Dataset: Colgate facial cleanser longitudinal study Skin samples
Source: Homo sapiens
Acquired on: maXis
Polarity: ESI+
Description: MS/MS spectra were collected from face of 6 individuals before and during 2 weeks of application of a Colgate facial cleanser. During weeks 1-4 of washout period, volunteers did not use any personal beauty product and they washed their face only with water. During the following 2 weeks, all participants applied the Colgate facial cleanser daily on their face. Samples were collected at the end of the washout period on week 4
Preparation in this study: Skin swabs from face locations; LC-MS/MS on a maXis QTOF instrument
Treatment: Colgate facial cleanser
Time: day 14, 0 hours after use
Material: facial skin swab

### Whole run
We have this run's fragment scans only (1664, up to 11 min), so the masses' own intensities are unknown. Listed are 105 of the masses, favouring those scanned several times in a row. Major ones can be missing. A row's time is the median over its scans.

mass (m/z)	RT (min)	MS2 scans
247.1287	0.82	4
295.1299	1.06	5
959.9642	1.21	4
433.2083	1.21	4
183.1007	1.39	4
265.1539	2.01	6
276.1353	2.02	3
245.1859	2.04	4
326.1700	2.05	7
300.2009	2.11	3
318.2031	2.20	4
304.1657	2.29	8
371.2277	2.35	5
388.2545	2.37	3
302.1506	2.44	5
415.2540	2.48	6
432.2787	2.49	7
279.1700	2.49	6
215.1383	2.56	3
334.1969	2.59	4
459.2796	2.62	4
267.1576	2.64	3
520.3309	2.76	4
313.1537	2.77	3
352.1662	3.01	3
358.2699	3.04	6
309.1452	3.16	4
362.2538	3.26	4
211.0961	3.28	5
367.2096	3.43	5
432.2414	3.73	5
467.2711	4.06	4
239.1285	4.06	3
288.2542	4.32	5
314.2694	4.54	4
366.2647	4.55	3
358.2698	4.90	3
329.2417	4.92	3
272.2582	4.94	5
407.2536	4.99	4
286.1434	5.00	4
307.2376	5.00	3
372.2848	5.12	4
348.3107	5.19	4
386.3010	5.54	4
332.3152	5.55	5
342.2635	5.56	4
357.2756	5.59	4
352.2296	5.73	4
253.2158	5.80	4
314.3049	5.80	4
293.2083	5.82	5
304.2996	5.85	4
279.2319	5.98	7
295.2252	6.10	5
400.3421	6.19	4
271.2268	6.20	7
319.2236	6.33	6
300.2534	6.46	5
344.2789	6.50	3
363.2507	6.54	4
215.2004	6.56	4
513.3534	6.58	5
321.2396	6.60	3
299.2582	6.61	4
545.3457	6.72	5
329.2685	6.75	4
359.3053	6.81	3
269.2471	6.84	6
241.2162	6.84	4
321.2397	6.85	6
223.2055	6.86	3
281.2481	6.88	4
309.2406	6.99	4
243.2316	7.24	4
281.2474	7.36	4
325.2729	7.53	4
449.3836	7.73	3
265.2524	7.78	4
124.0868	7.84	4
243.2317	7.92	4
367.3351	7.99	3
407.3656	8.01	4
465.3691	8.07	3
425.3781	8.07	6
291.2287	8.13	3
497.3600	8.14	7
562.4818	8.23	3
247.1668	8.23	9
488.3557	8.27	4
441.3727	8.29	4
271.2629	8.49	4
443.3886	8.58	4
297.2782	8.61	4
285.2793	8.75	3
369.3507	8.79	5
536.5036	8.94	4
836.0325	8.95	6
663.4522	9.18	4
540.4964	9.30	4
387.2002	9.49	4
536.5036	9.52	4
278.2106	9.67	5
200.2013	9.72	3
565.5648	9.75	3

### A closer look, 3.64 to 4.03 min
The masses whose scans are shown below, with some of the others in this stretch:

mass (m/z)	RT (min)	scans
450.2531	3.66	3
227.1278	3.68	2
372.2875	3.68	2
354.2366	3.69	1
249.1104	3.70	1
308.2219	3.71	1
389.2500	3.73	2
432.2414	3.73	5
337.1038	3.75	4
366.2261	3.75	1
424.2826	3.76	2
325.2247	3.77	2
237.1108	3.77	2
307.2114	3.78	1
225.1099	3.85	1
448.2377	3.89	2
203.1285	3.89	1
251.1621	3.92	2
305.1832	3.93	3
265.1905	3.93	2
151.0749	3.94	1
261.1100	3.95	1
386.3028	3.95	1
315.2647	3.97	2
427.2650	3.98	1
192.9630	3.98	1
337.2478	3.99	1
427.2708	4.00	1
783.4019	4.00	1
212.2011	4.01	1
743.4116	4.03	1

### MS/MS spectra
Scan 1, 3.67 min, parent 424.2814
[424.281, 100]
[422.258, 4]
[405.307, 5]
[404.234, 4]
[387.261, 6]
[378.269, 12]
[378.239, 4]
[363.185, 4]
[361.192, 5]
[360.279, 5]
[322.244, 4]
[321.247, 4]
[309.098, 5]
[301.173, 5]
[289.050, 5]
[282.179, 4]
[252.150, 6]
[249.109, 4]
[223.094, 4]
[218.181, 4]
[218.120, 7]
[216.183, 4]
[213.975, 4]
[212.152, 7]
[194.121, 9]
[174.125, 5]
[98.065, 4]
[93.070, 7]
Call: Losses from the precursor: C2H6O to 378.239. By mass alone: 93.070 C7H9+. No confident formula. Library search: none.

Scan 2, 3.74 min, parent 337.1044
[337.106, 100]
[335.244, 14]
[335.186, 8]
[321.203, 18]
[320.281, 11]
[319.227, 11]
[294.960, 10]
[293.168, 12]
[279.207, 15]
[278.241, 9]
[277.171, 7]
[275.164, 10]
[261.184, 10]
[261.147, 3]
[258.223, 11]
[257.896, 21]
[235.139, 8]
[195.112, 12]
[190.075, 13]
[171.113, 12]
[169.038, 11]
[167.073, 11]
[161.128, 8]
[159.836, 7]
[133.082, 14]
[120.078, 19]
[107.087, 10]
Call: Tentative composition C18H18NaO5+. This ion alone may not settle the call.

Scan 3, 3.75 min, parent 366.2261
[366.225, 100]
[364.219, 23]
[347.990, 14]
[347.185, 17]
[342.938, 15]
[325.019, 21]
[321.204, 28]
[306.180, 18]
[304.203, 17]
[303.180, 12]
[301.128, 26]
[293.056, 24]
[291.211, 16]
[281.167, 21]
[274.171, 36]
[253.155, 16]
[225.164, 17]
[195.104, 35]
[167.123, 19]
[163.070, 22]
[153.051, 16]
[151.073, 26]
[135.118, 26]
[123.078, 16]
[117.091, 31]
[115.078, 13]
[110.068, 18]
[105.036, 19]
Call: Tentative composition C20H32NO5+. A better scan would help confirm this. Much of the strong signal is not assigned to this ion.

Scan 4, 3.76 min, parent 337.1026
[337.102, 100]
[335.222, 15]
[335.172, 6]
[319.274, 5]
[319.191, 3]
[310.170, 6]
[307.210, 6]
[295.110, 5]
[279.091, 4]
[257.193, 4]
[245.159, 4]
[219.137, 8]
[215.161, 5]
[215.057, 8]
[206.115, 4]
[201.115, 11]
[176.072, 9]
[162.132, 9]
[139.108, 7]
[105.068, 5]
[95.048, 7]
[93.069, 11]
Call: Tentative composition C18H18NaO5+. This ion alone may not settle the call.

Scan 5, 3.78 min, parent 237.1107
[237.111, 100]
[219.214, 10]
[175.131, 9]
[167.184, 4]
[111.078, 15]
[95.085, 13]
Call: Tentative composition C11H18NaO4+. A better scan would help confirm this.
Peak formulas, by exact mass:
  237.111 C11H18NaO4+ precursor
  111.078 C5H12NaO+
  95.085 C7H11+

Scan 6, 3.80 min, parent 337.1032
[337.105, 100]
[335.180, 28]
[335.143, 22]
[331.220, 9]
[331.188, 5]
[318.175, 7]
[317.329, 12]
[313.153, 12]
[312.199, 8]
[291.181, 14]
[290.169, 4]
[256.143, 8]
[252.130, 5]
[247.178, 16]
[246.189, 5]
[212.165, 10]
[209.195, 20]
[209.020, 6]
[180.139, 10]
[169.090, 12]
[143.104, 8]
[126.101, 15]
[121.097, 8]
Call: Ion formula C18H18NaO5+; adduct and structure open. This ion alone may not settle the call.

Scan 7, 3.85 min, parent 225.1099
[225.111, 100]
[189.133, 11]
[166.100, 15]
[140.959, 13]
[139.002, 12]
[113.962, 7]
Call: Tentative composition C10H18NaO4+. A better scan would help confirm this.

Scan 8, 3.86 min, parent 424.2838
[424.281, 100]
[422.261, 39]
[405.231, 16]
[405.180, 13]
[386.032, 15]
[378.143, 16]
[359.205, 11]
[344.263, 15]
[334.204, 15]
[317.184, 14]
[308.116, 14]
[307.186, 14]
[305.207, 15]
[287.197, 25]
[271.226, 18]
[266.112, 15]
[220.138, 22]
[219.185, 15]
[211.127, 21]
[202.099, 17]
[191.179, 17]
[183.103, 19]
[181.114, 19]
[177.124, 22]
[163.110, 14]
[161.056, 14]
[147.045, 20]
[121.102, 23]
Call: By mass alone: 121.102 C9H13+. No confident formula. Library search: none.

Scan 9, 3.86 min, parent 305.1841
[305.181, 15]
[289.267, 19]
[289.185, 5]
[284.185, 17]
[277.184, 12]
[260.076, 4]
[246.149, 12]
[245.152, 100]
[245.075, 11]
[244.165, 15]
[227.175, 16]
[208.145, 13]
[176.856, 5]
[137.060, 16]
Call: Ranked ion formulas (unconfirmed): C17H25N2O3+ 0.16. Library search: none.

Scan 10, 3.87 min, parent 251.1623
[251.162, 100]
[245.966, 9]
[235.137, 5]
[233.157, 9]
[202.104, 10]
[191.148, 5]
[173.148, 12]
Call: Tentative composition C13H24NaO3+. A better scan would help confirm this.

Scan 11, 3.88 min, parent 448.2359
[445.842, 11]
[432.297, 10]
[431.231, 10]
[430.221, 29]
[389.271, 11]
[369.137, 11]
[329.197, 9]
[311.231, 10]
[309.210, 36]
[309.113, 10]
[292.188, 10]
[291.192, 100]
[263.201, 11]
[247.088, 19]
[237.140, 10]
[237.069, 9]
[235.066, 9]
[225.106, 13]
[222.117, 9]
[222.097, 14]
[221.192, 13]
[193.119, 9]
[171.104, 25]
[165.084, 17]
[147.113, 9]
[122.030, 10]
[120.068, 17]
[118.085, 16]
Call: Tentative composition C21H38NO7S+.

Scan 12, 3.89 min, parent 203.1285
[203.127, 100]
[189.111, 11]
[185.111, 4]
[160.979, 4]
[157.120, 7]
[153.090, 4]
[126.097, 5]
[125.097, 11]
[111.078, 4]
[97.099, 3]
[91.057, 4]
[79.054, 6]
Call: Tentative composition C10H19O4+.
Peak formulas, by exact mass:
  203.127 C10H19O4+ precursor
  189.111 C9H17O4+ loss of CH2
  153.090 C9H13O2+
  125.097 C8H13O+ loss of C2H6O3
  79.054 C6H7+

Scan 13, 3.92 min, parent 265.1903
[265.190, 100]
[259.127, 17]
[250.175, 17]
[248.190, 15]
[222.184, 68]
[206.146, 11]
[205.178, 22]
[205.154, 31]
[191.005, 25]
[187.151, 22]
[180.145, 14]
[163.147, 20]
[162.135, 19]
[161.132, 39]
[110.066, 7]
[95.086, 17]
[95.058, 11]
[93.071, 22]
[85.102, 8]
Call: Tentative composition C15H25N2O2+.
Peak formulas, by exact mass:
  265.190 C15H25N2O2+ precursor
  222.184 C14H24NO+ loss of HNCO
  163.147 C12H19+
  161.132 C12H17+
  95.086 C7H11+
  93.071 C7H9+
  85.102 C6H13+
Chance of each structure for C15H24N2O2 [M+H]+:
  N-carbamoyl-2-(3,5-dimethyl-1-adamantyl)acetamide, CC12CC3CC(C)(C1)CC(CC(=O)NC(N)=O)(C3)C2: 0.13
  other: 0.87

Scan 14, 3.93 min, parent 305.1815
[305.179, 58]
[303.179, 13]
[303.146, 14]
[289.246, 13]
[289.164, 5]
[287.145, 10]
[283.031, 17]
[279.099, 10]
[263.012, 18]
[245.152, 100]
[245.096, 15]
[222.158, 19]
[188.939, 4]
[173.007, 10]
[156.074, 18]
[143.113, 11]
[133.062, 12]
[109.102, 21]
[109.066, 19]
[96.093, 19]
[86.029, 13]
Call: By mass alone: 109.102 C8H13+. No confident formula. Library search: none.

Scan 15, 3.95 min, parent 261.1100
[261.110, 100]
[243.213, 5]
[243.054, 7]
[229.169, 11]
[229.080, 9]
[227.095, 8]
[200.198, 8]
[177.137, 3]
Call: Tentative composition C13H18NaO4+. A better scan would help confirm this.

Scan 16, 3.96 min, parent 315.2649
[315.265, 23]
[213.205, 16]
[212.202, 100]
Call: Tentatively 2-[3-(decanoylamino)propyl-dimethylazaniumyl]acetate, CCCCCCCCCC(=O)NCCC[N+](C)(C)CC(=O)[O-] (C17H34N2O3, [M+H]+).
Peak formulas, by exact mass:
  315.265 C17H35N2O3+ precursor
  212.202 C13H26NO+
Chance of each structure for C17H34N2O3 [M+H]+:
  2-[3-(decanoylamino)propyl-dimethylazaniumyl]acetate, CCCCCCCCCC(=O)NCCC[N+](C)(C)CC(=O)[O-]: 0.68
  other: 0.32

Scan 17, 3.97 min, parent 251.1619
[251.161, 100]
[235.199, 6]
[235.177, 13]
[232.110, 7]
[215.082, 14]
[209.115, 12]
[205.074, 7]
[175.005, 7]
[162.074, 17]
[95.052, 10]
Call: Tentative composition C15H23O3+. A better scan would help confirm this.

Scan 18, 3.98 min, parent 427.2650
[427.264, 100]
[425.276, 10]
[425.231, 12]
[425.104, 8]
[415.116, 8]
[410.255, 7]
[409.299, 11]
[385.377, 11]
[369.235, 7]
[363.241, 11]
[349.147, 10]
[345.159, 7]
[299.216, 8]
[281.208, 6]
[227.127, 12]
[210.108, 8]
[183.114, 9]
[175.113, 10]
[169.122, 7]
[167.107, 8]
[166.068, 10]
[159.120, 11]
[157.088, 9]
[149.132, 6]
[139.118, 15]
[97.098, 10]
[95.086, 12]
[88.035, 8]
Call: Losses from the precursor: C6H10O4 to 281.208. By mass alone: 95.086 C7H11+. No confident formula. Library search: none.

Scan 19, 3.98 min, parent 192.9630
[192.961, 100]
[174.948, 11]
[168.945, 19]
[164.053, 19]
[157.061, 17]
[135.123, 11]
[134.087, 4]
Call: Reads as inorganic or metal-containing ion. A better scan would help confirm this.

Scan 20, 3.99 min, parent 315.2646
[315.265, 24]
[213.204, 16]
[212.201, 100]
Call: Tentatively 2-[3-(decanoylamino)propyl-dimethylazaniumyl]acetate, CCCCCCCCCC(=O)NCCC[N+](C)(C)CC(=O)[O-] (C17H34N2O3, [M+H]+).
Peak formulas, by exact mass:
  315.265 C17H35N2O3+ precursor
  212.201 C13H26NO+
Chance of each structure for C17H34N2O3 [M+H]+:
  2-[3-(decanoylamino)propyl-dimethylazaniumyl]acetate, CCCCCCCCCC(=O)NCCC[N+](C)(C)CC(=O)[O-]: 0.54
  other: 0.46

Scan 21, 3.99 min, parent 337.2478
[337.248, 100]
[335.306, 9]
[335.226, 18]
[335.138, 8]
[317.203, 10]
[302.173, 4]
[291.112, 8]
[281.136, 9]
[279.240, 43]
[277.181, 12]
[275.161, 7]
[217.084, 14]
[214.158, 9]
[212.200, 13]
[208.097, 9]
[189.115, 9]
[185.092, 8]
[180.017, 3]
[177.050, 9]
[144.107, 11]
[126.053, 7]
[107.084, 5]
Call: Comes out with scan 16, and together they fit one molecule, C17H34N2O3, as [M+H]+ there and [M+Na]+ here. So this ion is probably C17H34N2NaO3+.

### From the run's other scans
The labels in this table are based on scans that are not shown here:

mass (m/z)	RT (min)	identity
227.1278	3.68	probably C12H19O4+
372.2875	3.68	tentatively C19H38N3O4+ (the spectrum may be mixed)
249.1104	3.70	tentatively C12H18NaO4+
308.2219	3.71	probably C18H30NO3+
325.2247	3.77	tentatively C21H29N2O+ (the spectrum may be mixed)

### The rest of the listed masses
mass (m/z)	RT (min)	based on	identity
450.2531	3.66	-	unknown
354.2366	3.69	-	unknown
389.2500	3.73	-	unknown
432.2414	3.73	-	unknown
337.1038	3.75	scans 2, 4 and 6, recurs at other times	tentatively C18H18NaO5+ (perhaps background, or a peak's tail)
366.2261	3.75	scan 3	tentatively C20H32NO5+ (the spectrum may be mixed)
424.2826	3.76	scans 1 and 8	unknown
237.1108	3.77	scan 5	tentatively C11H18NaO4+
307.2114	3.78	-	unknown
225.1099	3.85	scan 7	tentatively C10H18NaO4+
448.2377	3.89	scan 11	tentatively C21H38NO7S+
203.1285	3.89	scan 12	tentatively C10H19O4+
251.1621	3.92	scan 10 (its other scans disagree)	tentatively C13H24NaO3+
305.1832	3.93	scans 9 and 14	unknown
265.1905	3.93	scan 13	tentatively C15H25N2O2+
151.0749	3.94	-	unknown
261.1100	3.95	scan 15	tentatively C13H18NaO4+
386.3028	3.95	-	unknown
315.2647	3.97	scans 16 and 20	tentatively 2-[3-(decanoylamino)propyl-dimethylazaniumyl]acetate, C17H34N2O3 [M+H]+, usually a lab contaminant
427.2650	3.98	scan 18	unknown
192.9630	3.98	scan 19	probably an inorganic or metal-containing ion
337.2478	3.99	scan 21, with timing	probably [M+Na]+ of the molecule that gives 315.2647 (C17H34N2O3), usually a lab contaminant
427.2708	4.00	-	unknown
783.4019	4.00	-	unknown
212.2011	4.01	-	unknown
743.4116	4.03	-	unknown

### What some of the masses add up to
- At 3.97 min, 2 masses probably come from one molecule, tentatively 2-[3-(decanoylamino)propyl-dimethylazaniumyl]acetate (C17H34N2O3), usually a lab contaminant: 315.2647 [M+H]+ and 337.2478 [M+Na]+.